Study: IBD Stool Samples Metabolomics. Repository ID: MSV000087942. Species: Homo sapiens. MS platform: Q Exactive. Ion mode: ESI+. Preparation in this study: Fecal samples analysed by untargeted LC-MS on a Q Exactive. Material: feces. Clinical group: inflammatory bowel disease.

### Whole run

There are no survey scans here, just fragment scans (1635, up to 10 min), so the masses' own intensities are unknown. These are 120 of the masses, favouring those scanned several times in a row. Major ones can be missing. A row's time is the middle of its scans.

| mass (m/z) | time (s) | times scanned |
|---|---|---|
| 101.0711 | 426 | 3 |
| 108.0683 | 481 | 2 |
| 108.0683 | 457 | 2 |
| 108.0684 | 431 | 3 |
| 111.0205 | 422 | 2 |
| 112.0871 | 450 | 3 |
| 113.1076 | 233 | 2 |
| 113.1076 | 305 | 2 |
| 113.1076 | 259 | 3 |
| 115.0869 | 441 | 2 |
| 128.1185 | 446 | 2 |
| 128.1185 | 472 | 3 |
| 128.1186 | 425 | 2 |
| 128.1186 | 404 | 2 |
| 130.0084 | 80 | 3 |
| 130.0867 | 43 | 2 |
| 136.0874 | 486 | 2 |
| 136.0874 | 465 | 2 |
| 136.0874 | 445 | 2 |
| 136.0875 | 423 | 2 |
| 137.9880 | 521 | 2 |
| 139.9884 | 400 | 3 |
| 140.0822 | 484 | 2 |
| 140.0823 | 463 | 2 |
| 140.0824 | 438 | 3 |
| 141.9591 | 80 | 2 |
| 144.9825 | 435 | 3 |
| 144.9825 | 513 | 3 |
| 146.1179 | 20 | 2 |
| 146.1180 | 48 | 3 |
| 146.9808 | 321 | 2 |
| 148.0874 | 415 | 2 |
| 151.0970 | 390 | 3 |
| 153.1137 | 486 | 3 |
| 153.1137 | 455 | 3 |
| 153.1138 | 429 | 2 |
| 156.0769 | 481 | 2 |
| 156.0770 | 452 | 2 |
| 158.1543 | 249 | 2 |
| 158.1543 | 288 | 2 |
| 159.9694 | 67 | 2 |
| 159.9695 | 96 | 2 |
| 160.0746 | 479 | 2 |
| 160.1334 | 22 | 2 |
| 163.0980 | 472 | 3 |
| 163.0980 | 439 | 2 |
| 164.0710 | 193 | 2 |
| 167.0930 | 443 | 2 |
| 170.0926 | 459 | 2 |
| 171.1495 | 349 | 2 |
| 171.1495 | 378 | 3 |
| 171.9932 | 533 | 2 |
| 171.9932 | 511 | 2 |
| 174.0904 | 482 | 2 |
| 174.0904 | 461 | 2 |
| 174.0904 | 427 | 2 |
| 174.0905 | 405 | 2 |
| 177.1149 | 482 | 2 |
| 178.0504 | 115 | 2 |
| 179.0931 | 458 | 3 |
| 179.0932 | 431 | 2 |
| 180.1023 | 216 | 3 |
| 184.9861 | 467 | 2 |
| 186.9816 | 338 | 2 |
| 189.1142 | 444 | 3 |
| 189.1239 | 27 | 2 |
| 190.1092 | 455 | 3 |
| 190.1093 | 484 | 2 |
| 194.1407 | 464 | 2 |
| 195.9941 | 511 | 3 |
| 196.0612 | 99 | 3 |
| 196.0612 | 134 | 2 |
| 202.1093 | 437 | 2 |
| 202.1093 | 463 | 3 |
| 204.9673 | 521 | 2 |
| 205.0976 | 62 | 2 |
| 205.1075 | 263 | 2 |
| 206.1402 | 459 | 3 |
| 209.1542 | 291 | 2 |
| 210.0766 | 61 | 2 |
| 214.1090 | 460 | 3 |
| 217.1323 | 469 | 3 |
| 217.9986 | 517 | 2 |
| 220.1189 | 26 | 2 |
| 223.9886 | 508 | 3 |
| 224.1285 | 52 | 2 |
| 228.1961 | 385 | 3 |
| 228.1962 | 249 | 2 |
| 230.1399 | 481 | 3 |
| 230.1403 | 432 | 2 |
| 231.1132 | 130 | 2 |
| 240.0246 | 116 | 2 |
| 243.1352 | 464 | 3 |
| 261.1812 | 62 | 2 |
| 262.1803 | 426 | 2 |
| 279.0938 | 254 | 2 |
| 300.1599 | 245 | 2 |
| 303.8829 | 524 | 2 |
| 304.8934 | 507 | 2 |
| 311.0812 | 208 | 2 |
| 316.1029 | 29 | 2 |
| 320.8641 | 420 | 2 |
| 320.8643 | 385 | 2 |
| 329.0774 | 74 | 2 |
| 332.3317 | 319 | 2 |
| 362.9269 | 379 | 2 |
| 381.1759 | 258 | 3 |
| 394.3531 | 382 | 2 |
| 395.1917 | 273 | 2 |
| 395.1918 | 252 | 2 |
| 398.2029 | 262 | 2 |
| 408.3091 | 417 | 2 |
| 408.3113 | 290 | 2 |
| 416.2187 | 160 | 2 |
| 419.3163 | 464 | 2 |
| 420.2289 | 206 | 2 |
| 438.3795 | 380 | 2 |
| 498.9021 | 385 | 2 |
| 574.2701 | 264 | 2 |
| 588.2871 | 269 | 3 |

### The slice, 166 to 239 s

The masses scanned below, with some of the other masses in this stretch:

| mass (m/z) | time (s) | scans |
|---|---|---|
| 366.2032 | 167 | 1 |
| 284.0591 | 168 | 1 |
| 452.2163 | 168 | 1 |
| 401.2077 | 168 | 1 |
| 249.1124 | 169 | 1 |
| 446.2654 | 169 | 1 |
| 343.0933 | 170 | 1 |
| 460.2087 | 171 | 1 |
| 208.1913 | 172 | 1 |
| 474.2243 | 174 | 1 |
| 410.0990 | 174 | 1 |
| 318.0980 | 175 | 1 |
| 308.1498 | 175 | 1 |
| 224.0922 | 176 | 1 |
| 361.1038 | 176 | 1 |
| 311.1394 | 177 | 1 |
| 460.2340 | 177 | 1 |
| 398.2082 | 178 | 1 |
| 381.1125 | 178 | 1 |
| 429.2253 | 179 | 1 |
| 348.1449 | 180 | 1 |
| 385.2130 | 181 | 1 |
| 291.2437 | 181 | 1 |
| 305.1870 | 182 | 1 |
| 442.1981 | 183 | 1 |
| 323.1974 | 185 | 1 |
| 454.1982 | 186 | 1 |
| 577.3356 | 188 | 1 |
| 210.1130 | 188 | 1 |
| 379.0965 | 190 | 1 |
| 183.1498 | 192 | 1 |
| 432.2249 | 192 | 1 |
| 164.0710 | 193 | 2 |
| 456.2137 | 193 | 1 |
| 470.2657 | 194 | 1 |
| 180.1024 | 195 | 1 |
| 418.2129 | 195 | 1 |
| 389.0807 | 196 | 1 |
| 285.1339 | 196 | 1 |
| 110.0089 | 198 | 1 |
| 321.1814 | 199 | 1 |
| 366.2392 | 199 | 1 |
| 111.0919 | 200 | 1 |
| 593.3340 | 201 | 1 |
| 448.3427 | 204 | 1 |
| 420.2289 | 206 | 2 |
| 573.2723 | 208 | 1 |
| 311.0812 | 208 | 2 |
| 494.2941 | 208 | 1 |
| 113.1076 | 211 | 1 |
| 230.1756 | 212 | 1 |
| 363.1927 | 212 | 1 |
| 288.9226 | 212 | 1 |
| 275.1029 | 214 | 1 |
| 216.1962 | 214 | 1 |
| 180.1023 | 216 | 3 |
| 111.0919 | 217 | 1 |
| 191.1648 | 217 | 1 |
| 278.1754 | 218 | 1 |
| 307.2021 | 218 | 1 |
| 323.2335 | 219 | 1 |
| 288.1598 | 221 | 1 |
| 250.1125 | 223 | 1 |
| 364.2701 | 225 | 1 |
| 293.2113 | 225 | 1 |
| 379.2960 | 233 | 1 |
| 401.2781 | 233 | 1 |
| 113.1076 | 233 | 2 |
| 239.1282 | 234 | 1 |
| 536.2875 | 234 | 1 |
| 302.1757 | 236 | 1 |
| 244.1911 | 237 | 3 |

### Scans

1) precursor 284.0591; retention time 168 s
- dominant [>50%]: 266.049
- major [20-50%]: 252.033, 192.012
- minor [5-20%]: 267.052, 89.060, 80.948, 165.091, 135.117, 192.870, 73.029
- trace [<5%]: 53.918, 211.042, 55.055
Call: Best ion formula, uncertain: C12H14NO5S+. (p = 0.79).
Peaks: m/z 266.049 C12H12NO4S+ loss of H2O; m/z 252.033 C11H10NO4S+ loss of CH4O; m/z 211.042 C10H11O3S+ loss of C2H3NO2; m/z 192.012 C9H6NO2S+ loss of C3H8O3; m/z 165.091 C10H13O2+; m/z 89.060 C4H9O2+; m/z 73.029 C3H5O2+; m/z 55.055 C4H7+

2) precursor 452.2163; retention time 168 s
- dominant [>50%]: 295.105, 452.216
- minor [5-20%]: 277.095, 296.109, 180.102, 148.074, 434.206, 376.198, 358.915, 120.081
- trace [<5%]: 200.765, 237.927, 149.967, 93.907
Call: Best ion formula, uncertain: C23H31N3NaO5+. This ion alone may not settle the call. (p = 0.82).
Peaks: m/z 452.216 C23H31N3NaO5+ precursor; m/z 434.206 C23H29N3NaO4+ loss of H2O; m/z 295.105 C15H16N2NaO3+; m/z 277.095 C15H14N2NaO2+; m/z 180.102 C10H14NO2+; m/z 148.074 C7H11NNaO+; m/z 120.081 C8H10N+

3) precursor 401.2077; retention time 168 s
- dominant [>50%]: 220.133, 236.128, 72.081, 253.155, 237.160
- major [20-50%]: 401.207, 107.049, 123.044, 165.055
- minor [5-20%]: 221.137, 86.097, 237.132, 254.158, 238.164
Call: Likely formula C22H28N2O5 ([M+H]+, ion C22H29N2O5+). (p = 0.96). Likely class: Phenols.
Peaks: m/z 401.207 C22H29N2O5+ precursor; m/z 253.155 C13H21N2O3+; m/z 237.160 C13H21N2O2+; m/z 236.128 C13H18NO3+; m/z 220.133 C13H18NO2+; m/z 165.055 C9H9O3+; m/z 123.044 C7H7O2+; m/z 107.049 C7H7O+; m/z 86.097 C5H12N+; m/z 72.081 C4H10N+
Ranked candidates for C22H28N2O5 [M+H]+: O=C(CCc1ccc(O)cc1)NCCCCNC(=O)CCc1ccc(O)c(O)c1 (in silico) 0.21; none of these 0.79

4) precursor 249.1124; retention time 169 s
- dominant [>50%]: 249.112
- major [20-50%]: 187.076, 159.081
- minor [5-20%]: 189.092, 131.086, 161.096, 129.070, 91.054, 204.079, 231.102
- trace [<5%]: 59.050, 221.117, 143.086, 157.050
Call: The ion is C14H17O4+. (p = 1.00).
Peaks: m/z 249.112 C14H17O4+ precursor; m/z 231.102 C14H15O3+ loss of H2O; m/z 221.117 C13H17O3+ loss of CO; m/z 204.079 C12H12O3+•; m/z 189.092 C12H13O2+ loss of C2H4O2; m/z 187.076 C12H11O2+ loss of C2H6O2; m/z 161.096 C11H13O+ loss of C3H4O3; m/z 159.081 C11H11O+ loss of C3H6O3; m/z 157.050 C7H9O4+ loss of C7H8; m/z 143.086 C11H11+; m/z 131.086 C10H11+; m/z 129.070 C10H9+; m/z 91.054 C7H7+; m/z 59.050 C3H7O+

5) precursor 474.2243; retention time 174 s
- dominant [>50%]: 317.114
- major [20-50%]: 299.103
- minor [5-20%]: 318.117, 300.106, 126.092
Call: The ion is C24H32N3O7+. (p = 0.96).
Peaks: m/z 317.114 C16H17N2O5+; m/z 299.103 C16H15N2O4+; m/z 126.092 C7H12NO+

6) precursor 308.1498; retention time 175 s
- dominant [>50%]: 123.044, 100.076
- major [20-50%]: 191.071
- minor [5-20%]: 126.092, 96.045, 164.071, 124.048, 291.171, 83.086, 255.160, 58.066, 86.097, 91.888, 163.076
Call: The ion is C16H22NO5+. (p = 0.93).
Peaks: m/z 191.071 C11H11O3+; m/z 164.071 C9H10NO2+; m/z 163.076 C10H11O2+; m/z 126.092 C7H12NO+; m/z 123.044 C7H7O2+; m/z 100.076 C5H10NO+; m/z 96.045 C5H6NO+; m/z 86.097 C5H12N+; m/z 83.086 C6H11+; m/z 58.066 C3H8N+

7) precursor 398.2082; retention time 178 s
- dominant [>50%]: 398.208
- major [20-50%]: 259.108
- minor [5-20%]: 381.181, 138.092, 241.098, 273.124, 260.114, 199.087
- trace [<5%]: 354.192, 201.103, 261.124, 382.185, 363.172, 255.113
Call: Likely formula C22H27N3O4 ([M+H]+, ion C22H28N3O4+). (p = 0.87).
Peaks: m/z 398.208 C22H28N3O4+ precursor; m/z 381.181 C22H25N2O4+ loss of NH3; m/z 363.172 C22H23N2O3+ loss of H2O + NH3; m/z 273.124 C15H17N2O3+; m/z 261.124 C14H17N2O3+; m/z 259.108 C14H15N2O3+; m/z 255.113 C15H15N2O2+; m/z 241.098 C14H13N2O2+; m/z 201.103 C12H13N2O+; m/z 199.087 C12H11N2O+; m/z 138.092 C8H12NO+

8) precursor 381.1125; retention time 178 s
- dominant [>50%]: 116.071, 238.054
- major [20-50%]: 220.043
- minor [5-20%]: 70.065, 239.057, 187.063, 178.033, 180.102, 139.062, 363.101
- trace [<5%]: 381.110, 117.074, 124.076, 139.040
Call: Likely formula C17H20N2O6S ([M+H]+, ion C17H21N2O6S+). (p = 0.89).
Peaks: m/z 381.110 C17H21N2O6S+ precursor; m/z 363.101 C17H19N2O5S+ loss of H2O; m/z 238.054 C11H12NO3S+; m/z 220.043 C11H10NO2S+; m/z 187.063 C11H9NO2+•; m/z 180.102 C10H14NO2+; m/z 178.033 C9H8NOS+; m/z 139.040 C7H7O3+; m/z 124.076 C7H10NO+; m/z 116.071 C5H10NO2+; m/z 70.065 C4H8N+

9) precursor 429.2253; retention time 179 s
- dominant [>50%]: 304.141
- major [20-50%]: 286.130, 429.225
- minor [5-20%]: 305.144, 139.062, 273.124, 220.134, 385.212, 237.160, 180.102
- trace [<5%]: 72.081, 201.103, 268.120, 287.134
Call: Best ion formula, uncertain: C21H29N6O4+. (p = 0.81).
Peaks: m/z 429.225 C21H29N6O4+ precursor; m/z 385.212 C20H27N5O3+•; m/z 304.141 C14H18N5O3+; m/z 286.130 C14H16N5O2+; m/z 273.124 C15H17N2O3+; m/z 237.160 C13H21N2O2+; m/z 220.134 C13H18NO2+; m/z 180.102 C10H14NO2+; m/z 139.062 C5H7N4O+; m/z 72.081 C4H10N+

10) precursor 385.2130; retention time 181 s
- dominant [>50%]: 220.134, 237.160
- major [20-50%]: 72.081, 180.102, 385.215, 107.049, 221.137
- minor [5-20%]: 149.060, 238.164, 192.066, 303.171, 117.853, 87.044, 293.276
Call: The ion is C22H29N2O4+. (p = 0.98).
Peaks: m/z 385.215 C22H29N2O4+ precursor; m/z 303.171 C17H23N2O3+ loss of C5H6O; m/z 237.160 C13H21N2O2+; m/z 220.134 C13H18NO2+; m/z 192.066 C10H10NO3+; m/z 180.102 C10H14NO2+; m/z 149.060 C9H9O2+; m/z 107.049 C7H7O+; m/z 87.044 C4H7O2+; m/z 72.081 C4H10N+

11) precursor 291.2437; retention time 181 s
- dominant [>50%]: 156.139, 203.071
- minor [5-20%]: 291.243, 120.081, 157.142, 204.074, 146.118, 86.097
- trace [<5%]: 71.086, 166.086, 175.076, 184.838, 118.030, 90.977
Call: Small ions: 156.139 C9H18NO+, 120.081 C8H10N+, 86.097 C5H12N+.

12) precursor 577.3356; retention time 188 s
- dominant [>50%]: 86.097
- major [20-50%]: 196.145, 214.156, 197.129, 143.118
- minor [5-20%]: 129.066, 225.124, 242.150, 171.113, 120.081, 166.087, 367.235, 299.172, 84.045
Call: [M+H]+ of C28H44N6O7; a weak lead is CCC(C)C(NC(=O)C(N)CCC(N)=O)C(=O)NCC(=O)NC(CC(C)C)C(=O)NC(Cc1ccccc1)C(=O)O or something close to it. (p = 0.52).
Peaks: m/z 367.235 C18H31N4O4+; m/z 299.172 C13H23N4O4+; m/z 242.150 C11H20N3O3+; m/z 225.124 C11H17N2O3+; m/z 214.156 C10H20N3O2+; m/z 197.129 C10H17N2O2+; m/z 196.145 C10H18N3O+; m/z 171.113 C8H15N2O2+; m/z 166.087 C9H12NO2+; m/z 143.118 C7H15N2O+; m/z 129.066 C5H9N2O2+; m/z 120.081 C8H10N+; m/z 86.097 C5H12N+; m/z 84.045 C4H6NO+

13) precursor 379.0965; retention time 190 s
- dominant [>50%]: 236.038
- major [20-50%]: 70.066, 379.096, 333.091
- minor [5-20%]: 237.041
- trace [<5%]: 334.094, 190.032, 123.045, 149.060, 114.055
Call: Likely formula C17H18N2O6S ([M+H]+, ion C17H19N2O6S+). (p = 0.94). Likely class: Carboxylic acids and derivatives.
Peaks: m/z 379.096 C17H19N2O6S+ precursor; m/z 333.091 C16H17N2O4S+ loss of CH2O2; m/z 236.038 C11H10NO3S+; m/z 190.032 C10H8NOS+; m/z 70.066 C4H8N+

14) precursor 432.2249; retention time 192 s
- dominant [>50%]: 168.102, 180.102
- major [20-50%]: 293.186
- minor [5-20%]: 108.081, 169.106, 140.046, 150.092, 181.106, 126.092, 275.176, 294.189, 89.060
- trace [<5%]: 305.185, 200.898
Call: Formula candidates: C21H30N5O5+ 0.27. Small ions: 150.092 C9H12NO+, 140.046 C5H6N3O2+, 126.092 C7H12NO+, 108.081 C7H10N+, 89.060 C4H9O2+.

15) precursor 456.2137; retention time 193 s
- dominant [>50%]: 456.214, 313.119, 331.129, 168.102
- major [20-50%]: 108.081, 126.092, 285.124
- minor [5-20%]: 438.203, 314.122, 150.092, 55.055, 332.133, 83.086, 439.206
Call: Likely formula C24H29N3O6 ([M+H]+, ion C24H30N3O6+). (p = 0.87).
Peaks: m/z 456.214 C24H30N3O6+ precursor; m/z 438.203 C24H28N3O5+ loss of H2O; m/z 331.129 C17H19N2O5+; m/z 313.119 C17H17N2O4+; m/z 285.124 C16H17N2O3+; m/z 168.102 C9H14NO2+; m/z 150.092 C9H12NO+; m/z 126.092 C7H12NO+; m/z 108.081 C7H10N+; m/z 83.086 C6H11+; m/z 55.055 C4H7+

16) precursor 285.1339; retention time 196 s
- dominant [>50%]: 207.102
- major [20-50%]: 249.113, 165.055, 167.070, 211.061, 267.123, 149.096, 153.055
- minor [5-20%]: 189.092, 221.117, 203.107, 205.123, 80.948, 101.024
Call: Likely formula C14H20O6 ([M+H]+, ion C14H21O6+). (p = 0.94).
Peaks: m/z 267.123 C14H19O5+ loss of H2O; m/z 249.113 C14H17O4+ loss of 2 H2O; m/z 221.117 C13H17O3+ loss of CH2O2 + H2O; m/z 211.061 C10H11O5+ loss of C4H10O; m/z 207.102 C12H15O3+ loss of C2H6O3; m/z 205.123 C13H17O2+ loss of CH4O4; m/z 203.107 C13H15O2+; m/z 189.092 C12H13O2+; m/z 167.070 C9H11O3+; m/z 165.055 C9H9O3+; m/z 153.055 C8H9O3+; m/z 149.096 C10H13O+; m/z 101.024 C4H5O3+
Ranked candidates for C14H20O6 [M+H]+: Cc1c(CCCC(C)O)oc(CCC(=O)O)c1C(=O)O 0.21; none of these 0.79

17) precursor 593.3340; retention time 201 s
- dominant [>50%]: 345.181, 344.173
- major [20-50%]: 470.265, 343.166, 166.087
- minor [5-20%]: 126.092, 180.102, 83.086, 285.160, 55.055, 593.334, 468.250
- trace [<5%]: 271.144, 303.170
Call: Likely formula C33H44N4O6 ([M+H]+, ion C33H45N4O6+). (p = 0.94). Likely class: Tetrapyrroles and derivatives.
Peaks: m/z 593.334 C33H45N4O6+ precursor; m/z 470.265 C26H36N3O5+; m/z 468.250 C26H34N3O5+; m/z 345.181 C19H25N2O4+; m/z 344.173 C19H24N2O4+•; m/z 343.166 C19H23N2O4+; m/z 303.170 C17H23N2O3+; m/z 285.160 C17H21N2O2+; m/z 271.144 C16H19N2O2+; m/z 180.102 C10H14NO2+; m/z 166.087 C9H12NO2+; m/z 126.092 C7H12NO+; m/z 83.086 C6H11+; m/z 55.055 C4H7+
Ranked candidates for C33H44N4O6 [M+H]+: Urobilinogen, CCC1=C(C)C(Cc2[nH]c(Cc3[nH]c(CC4NC(=O)C(C)=C4CC)c(C)c3CCC(=O)O)c(CCC(=O)O)c2C)NC1=O 0.49; CCC1=C(C)C(Cc2[nH]c(Cc3[nH]c(CC4NC(=O)C(CC)=C4C)c(C)c3CCC(=O)O)c(CCC(=O)O)c2C)NC1=O 0.03; CCC=C(C)C(Cc1[nH]c(C=C2N=C(CC3NC(=O)C(C)=C3CC)C(C)=C2CCC(=O)O)c(CCC(=O)O)c1C)NC=O 0.03; none of these 0.45

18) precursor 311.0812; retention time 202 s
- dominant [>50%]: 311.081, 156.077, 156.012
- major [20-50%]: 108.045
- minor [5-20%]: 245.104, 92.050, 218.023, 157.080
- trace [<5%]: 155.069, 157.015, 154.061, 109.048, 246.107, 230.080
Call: Neutral formula C12H14N4O4S ([M+H]+); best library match Sulfadimethoxine, SMILES COc1cc(NS(=O)(=O)c2ccc(N)cc2)nc(OC)n1. Could also be Sulfadoxine (COc1ncnc(NS(=O)(=O)c2ccc(N)cc2)c1OC).
Peaks: m/z 311.081 C12H15N4O4S+ precursor; m/z 245.104 C12H13N4O2+ loss of H2O2S; m/z 218.023 C6H8N3O4S+ loss of C6H7N; m/z 156.077 C6H10N3O2+; m/z 156.012 C6H6NO2S+; m/z 154.061 C6H8N3O2+; m/z 108.045 C6H6NO+; m/z 92.050 C6H6N+

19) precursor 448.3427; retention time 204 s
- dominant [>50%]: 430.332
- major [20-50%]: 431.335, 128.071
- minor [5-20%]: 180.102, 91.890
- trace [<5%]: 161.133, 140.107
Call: The ion is C27H46NO4+. (p = 1.00). Likely class: Steroids and steroid derivatives.
Peaks: m/z 430.332 C27H44NO3+ loss of H2O; m/z 180.102 C10H14NO2+; m/z 161.133 C12H17+; m/z 128.071 C6H10NO2+

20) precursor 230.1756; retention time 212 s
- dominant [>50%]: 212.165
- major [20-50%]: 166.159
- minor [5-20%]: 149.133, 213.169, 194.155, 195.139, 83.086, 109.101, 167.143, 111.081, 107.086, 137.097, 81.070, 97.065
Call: Likely formula C12H23NO3 ([M+H]+, ion C12H24NO3+). (p = 0.96).
Peaks: m/z 212.165 C12H22NO2+ loss of H2O; m/z 195.139 C12H19O2+ loss of H2O + NH3; m/z 194.155 C12H20NO+ loss of 2 H2O; m/z 167.143 C11H19O+ loss of CH5NO2; m/z 166.159 C11H20N+ loss of CH2O2 + H2O; m/z 149.133 C11H17+; m/z 137.097 C9H13O+; m/z 111.081 C7H11O+; m/z 109.101 C8H13+; m/z 107.086 C8H11+; m/z 97.065 C6H9O+; m/z 83.086 C6H11+; m/z 81.070 C6H9+
Ranked candidates for C12H23NO3 [M+H]+: 12-amino-12-oxododecanoic acid, NC(=O)CCCCCCCCCCC(=O)O (in silico) 0.21; none of these 0.79

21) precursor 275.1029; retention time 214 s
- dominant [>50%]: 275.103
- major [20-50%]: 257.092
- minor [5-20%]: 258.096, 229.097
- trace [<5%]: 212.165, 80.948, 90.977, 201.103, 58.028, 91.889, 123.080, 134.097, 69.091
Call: Likely formula C14H14N2O4 ([M+H]+, ion C14H15N2O4+). (p = 0.92).
Peaks: m/z 275.103 C14H15N2O4+ precursor; m/z 257.092 C14H13N2O3+ loss of H2O; m/z 229.097 C13H13N2O2+ loss of CH2O2; m/z 201.103 C12H13N2O+ loss of C2H2O3
Ranked candidates for C14H14N2O4 [M+H]+: CC(=O)c1[nH]c2c(c1CO)C(=O)C(N1CC1)=C(C)C2=O 0.09; Cn1c(C=CCO)c(O)c2c1C(=O)C=C(N1CC1)C2=O 0.06; none of these 0.85

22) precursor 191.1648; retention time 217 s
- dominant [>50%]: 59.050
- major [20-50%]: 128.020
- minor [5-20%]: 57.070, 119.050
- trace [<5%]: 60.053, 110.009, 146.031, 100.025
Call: Likely formula C10H22O3 ([M+H]+, ion C10H23O3+). (p = 0.91).
Peaks: m/z 59.050 C3H7O+; m/z 57.070 C4H9+
Ranked candidates for C10H22O3 [M+H]+: 1-(1-butoxypropan-2-yloxy)propan-2-ol, CCCCOCC(C)OCC(C)O 0.27; 2-(2-butoxypropoxy)propan-1-ol, CCCCOC(C)COC(C)CO 0.05; 3-(3-butoxypropoxy)propan-1-ol, CCCCOCCCOCCCO (in silico) 0.03; 1-(2-butoxypropoxy)propan-2-ol, CCCCOC(C)COCC(C)O 0.03; none of these 0.62

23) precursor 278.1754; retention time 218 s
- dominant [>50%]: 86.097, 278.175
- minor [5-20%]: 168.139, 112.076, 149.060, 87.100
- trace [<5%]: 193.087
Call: The ion is C16H24NO3+. (p = 1.00).
Peaks: m/z 278.175 C16H24NO3+ precursor; m/z 193.087 C11H13O3+ loss of C5H11N; m/z 168.139 C10H18NO+; m/z 149.060 C9H9O2+; m/z 112.076 C6H10NO+; m/z 86.097 C5H12N+

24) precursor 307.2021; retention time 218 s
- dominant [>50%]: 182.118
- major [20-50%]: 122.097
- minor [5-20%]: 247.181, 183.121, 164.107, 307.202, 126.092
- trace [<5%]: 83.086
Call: Best ion formula, uncertain: C17H27N2O3+. (p = 0.51).
Peaks: m/z 307.202 C17H27N2O3+ precursor; m/z 247.181 C15H23N2O+ loss of C2H4O2; m/z 182.118 C10H16NO2+; m/z 164.107 C10H14NO+; m/z 126.092 C7H12NO+; m/z 122.097 C8H12N+; m/z 83.086 C6H11+

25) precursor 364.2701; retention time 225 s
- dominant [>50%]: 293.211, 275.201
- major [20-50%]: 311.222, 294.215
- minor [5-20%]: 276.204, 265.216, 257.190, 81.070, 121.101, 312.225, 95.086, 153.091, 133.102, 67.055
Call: Likely formula C18H34O6 ([M+NH4]+, ion C18H38NO6+). (p = 0.96).
Peaks: m/z 311.222 C18H31O4+ loss of 2 H2O + NH3; m/z 293.211 C18H29O3+; m/z 275.201 C18H27O2+; m/z 265.216 C17H29O2+; m/z 153.091 C9H13O2+; m/z 133.102 C10H13+; m/z 121.101 C9H13+; m/z 95.086 C7H11+; m/z 81.070 C6H9+; m/z 67.055 C5H7+
Ranked candidates for C18H34O6 [M+NH4]+: Phloionic acid, O=C(O)CCCCCCCC(O)C(O)CCCCCCCC(=O)O 0.46; none of these 0.54

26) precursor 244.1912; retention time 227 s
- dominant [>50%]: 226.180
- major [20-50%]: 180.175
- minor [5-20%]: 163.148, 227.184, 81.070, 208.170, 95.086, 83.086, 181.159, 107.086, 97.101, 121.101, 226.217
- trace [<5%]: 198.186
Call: Likely formula C13H25NO3 ([M+H]+, ion C13H26NO3+). (p = 0.98).
Peaks: m/z 226.180 C13H24NO2+ loss of H2O; m/z 208.170 C13H22NO+ loss of 2 H2O; m/z 198.186 C12H24NO+ loss of CH2O2; m/z 181.159 C12H21O+ loss of CH5NO2; m/z 180.175 C12H22N+ loss of CH2O2 + H2O; m/z 163.148 C12H19+; m/z 121.101 C9H13+; m/z 107.086 C8H11+; m/z 97.101 C7H13+; m/z 95.086 C7H11+; m/z 83.086 C6H11+; m/z 81.070 C6H9+
Ranked candidates for C13H25NO3 [M+H]+: 13-amino-13-oxotridecanoic acid, NC(=O)CCCCCCCCCCCC(=O)O (in silico) 0.21; none of these 0.79

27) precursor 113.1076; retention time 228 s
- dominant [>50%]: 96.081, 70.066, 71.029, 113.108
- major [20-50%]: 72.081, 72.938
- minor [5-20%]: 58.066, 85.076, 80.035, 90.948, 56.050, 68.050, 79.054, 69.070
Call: The ion is C6H13N2+. (p = 1.00).
Peaks: m/z 113.108 C6H13N2+ precursor; m/z 96.081 C6H10N+ loss of NH3; m/z 85.076 C4H9N2+ loss of C2H4; m/z 72.081 C4H10N+ loss of C2H3N; m/z 70.066 C4H8N+ loss of C2H5N; m/z 69.070 C5H9+ loss of CH4N2; m/z 68.050 C4H6N+ loss of C2H7N; m/z 58.066 C3H8N+ loss of C3H5N; m/z 56.050 C3H6N+ loss of C3H7N

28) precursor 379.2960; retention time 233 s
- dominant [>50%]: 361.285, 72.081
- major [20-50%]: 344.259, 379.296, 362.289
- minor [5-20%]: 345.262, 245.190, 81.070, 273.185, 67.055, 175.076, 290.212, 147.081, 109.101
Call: Likely formula C22H38N2O3 ([M+H]+, ion C22H39N2O3+). (p = 0.88).
Peaks: m/z 379.296 C22H39N2O3+ precursor; m/z 361.285 C22H37N2O2+ loss of H2O; m/z 344.259 C22H34NO2+ loss of H2O + NH3; m/z 290.212 C18H28NO2+ loss of C4H11NO; m/z 245.190 C17H25O+; m/z 175.076 C11H11O2+; m/z 147.081 C10H11O+; m/z 109.101 C8H13+; m/z 81.070 C6H9+; m/z 72.081 C4H10N+; m/z 67.055 C5H7+

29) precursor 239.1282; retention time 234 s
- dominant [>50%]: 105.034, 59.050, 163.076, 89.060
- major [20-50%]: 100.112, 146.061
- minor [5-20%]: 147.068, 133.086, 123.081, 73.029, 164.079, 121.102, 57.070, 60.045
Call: Likely formula C13H18O4 ([M+H]+, ion C13H19O4+). (p = 0.90).
Peaks: m/z 163.076 C10H11O2+ loss of C3H8O2; m/z 133.086 C6H13O3+; m/z 123.081 C8H11O+; m/z 121.102 C9H13+; m/z 105.034 C7H5O+; m/z 89.060 C4H9O2+; m/z 73.029 C3H5O2+; m/z 59.050 C3H7O+; m/z 57.070 C4H9+

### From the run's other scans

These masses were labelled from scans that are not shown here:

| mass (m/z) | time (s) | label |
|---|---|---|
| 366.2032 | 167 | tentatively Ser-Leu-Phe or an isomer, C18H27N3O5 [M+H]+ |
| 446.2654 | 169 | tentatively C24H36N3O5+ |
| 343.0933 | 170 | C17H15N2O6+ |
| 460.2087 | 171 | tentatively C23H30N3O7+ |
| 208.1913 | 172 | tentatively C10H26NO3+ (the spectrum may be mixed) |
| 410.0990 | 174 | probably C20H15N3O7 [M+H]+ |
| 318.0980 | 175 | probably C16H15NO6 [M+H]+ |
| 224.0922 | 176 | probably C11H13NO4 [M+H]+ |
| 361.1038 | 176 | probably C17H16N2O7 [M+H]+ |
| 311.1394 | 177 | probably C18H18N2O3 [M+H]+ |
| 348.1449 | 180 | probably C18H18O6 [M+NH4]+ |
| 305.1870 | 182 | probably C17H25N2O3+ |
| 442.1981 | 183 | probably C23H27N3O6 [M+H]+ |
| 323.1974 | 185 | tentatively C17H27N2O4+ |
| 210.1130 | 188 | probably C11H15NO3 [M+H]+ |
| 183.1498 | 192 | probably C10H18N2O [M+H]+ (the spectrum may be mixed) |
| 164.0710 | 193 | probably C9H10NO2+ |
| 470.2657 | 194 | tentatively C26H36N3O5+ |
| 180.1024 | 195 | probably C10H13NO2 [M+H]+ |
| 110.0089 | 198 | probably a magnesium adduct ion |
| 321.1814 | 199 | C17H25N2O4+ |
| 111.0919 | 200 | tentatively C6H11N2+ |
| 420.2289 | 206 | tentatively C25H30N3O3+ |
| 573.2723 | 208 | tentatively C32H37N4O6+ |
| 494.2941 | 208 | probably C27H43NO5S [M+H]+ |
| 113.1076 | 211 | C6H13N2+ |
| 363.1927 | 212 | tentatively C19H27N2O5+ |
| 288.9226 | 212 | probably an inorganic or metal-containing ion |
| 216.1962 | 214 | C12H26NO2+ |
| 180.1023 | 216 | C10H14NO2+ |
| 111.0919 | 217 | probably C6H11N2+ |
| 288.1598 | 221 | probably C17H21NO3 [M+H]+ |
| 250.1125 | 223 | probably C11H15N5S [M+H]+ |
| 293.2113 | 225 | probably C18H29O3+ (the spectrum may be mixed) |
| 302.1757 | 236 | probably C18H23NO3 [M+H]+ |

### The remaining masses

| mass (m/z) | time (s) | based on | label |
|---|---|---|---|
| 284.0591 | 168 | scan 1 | tentatively C12H14NO5S+ |
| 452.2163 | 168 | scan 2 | tentatively C23H31N3NaO5+ |
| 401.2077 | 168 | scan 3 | probably C22H28N2O5 [M+H]+ |
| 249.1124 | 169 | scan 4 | C14H17O4+ |
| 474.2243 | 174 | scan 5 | C24H32N3O7+ |
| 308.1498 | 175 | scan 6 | C16H22NO5+ |
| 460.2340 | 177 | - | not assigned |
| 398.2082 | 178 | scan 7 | probably C22H27N3O4 [M+H]+ |
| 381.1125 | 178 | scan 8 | probably C17H20N2O6S [M+H]+ |
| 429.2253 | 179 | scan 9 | tentatively C21H29N6O4+ |
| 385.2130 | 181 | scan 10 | C22H29N2O4+ |
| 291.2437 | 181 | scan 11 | not assigned |
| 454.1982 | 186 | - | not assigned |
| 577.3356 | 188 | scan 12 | tentatively CCC(C)C(NC(=O)C(N)CCC(N)=O)C(=O)NCC(=O)NC(CC(C)C)C(=O)NC(Cc1ccccc1)C(=O)O or an isomer, C28H44N6O7 [M+H]+ |
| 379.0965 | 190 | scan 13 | probably C17H18N2O6S [M+H]+ |
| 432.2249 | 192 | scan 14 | not assigned |
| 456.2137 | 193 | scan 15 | probably C24H29N3O6 [M+H]+ |
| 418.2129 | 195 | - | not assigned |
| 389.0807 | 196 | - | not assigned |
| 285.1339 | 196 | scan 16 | probably C14H20O6 [M+H]+ |
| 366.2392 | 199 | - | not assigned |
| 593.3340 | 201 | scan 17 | probably C33H44N4O6 [M+H]+ |
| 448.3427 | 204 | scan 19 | C27H46NO4+ |
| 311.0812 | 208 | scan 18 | putatively Sulfadimethoxine or an isomer, C12H14N4O4S [M+H]+, often an added standard |
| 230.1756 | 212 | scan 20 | probably C12H23NO3 [M+H]+ |
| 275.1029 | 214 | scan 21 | probably C14H14N2O4 [M+H]+ |
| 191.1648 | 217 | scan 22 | probably C10H22O3 [M+H]+ |
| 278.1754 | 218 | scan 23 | C16H24NO3+ |
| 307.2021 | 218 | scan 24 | tentatively C17H27N2O3+ |
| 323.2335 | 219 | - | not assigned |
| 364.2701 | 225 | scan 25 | probably C18H34O6 [M+NH4]+ |
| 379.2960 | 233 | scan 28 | probably C22H38N2O3 [M+H]+ |
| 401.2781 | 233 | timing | probably [M+Na]+ of the molecule that gives 379.2960 (C22H38N2O3) |
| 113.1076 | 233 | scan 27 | C6H13N2+ |
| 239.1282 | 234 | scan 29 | probably C13H18O4 [M+H]+ |
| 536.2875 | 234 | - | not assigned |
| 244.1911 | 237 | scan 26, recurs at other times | probably C13H25NO3 [M+H]+ (perhaps background, or a peak's tail) |

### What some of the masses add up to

- At 233 s, 2 masses probably come from one molecule, C22H38N2O3: 379.2960 [M+H]+ and 401.2781 [M+Na]+.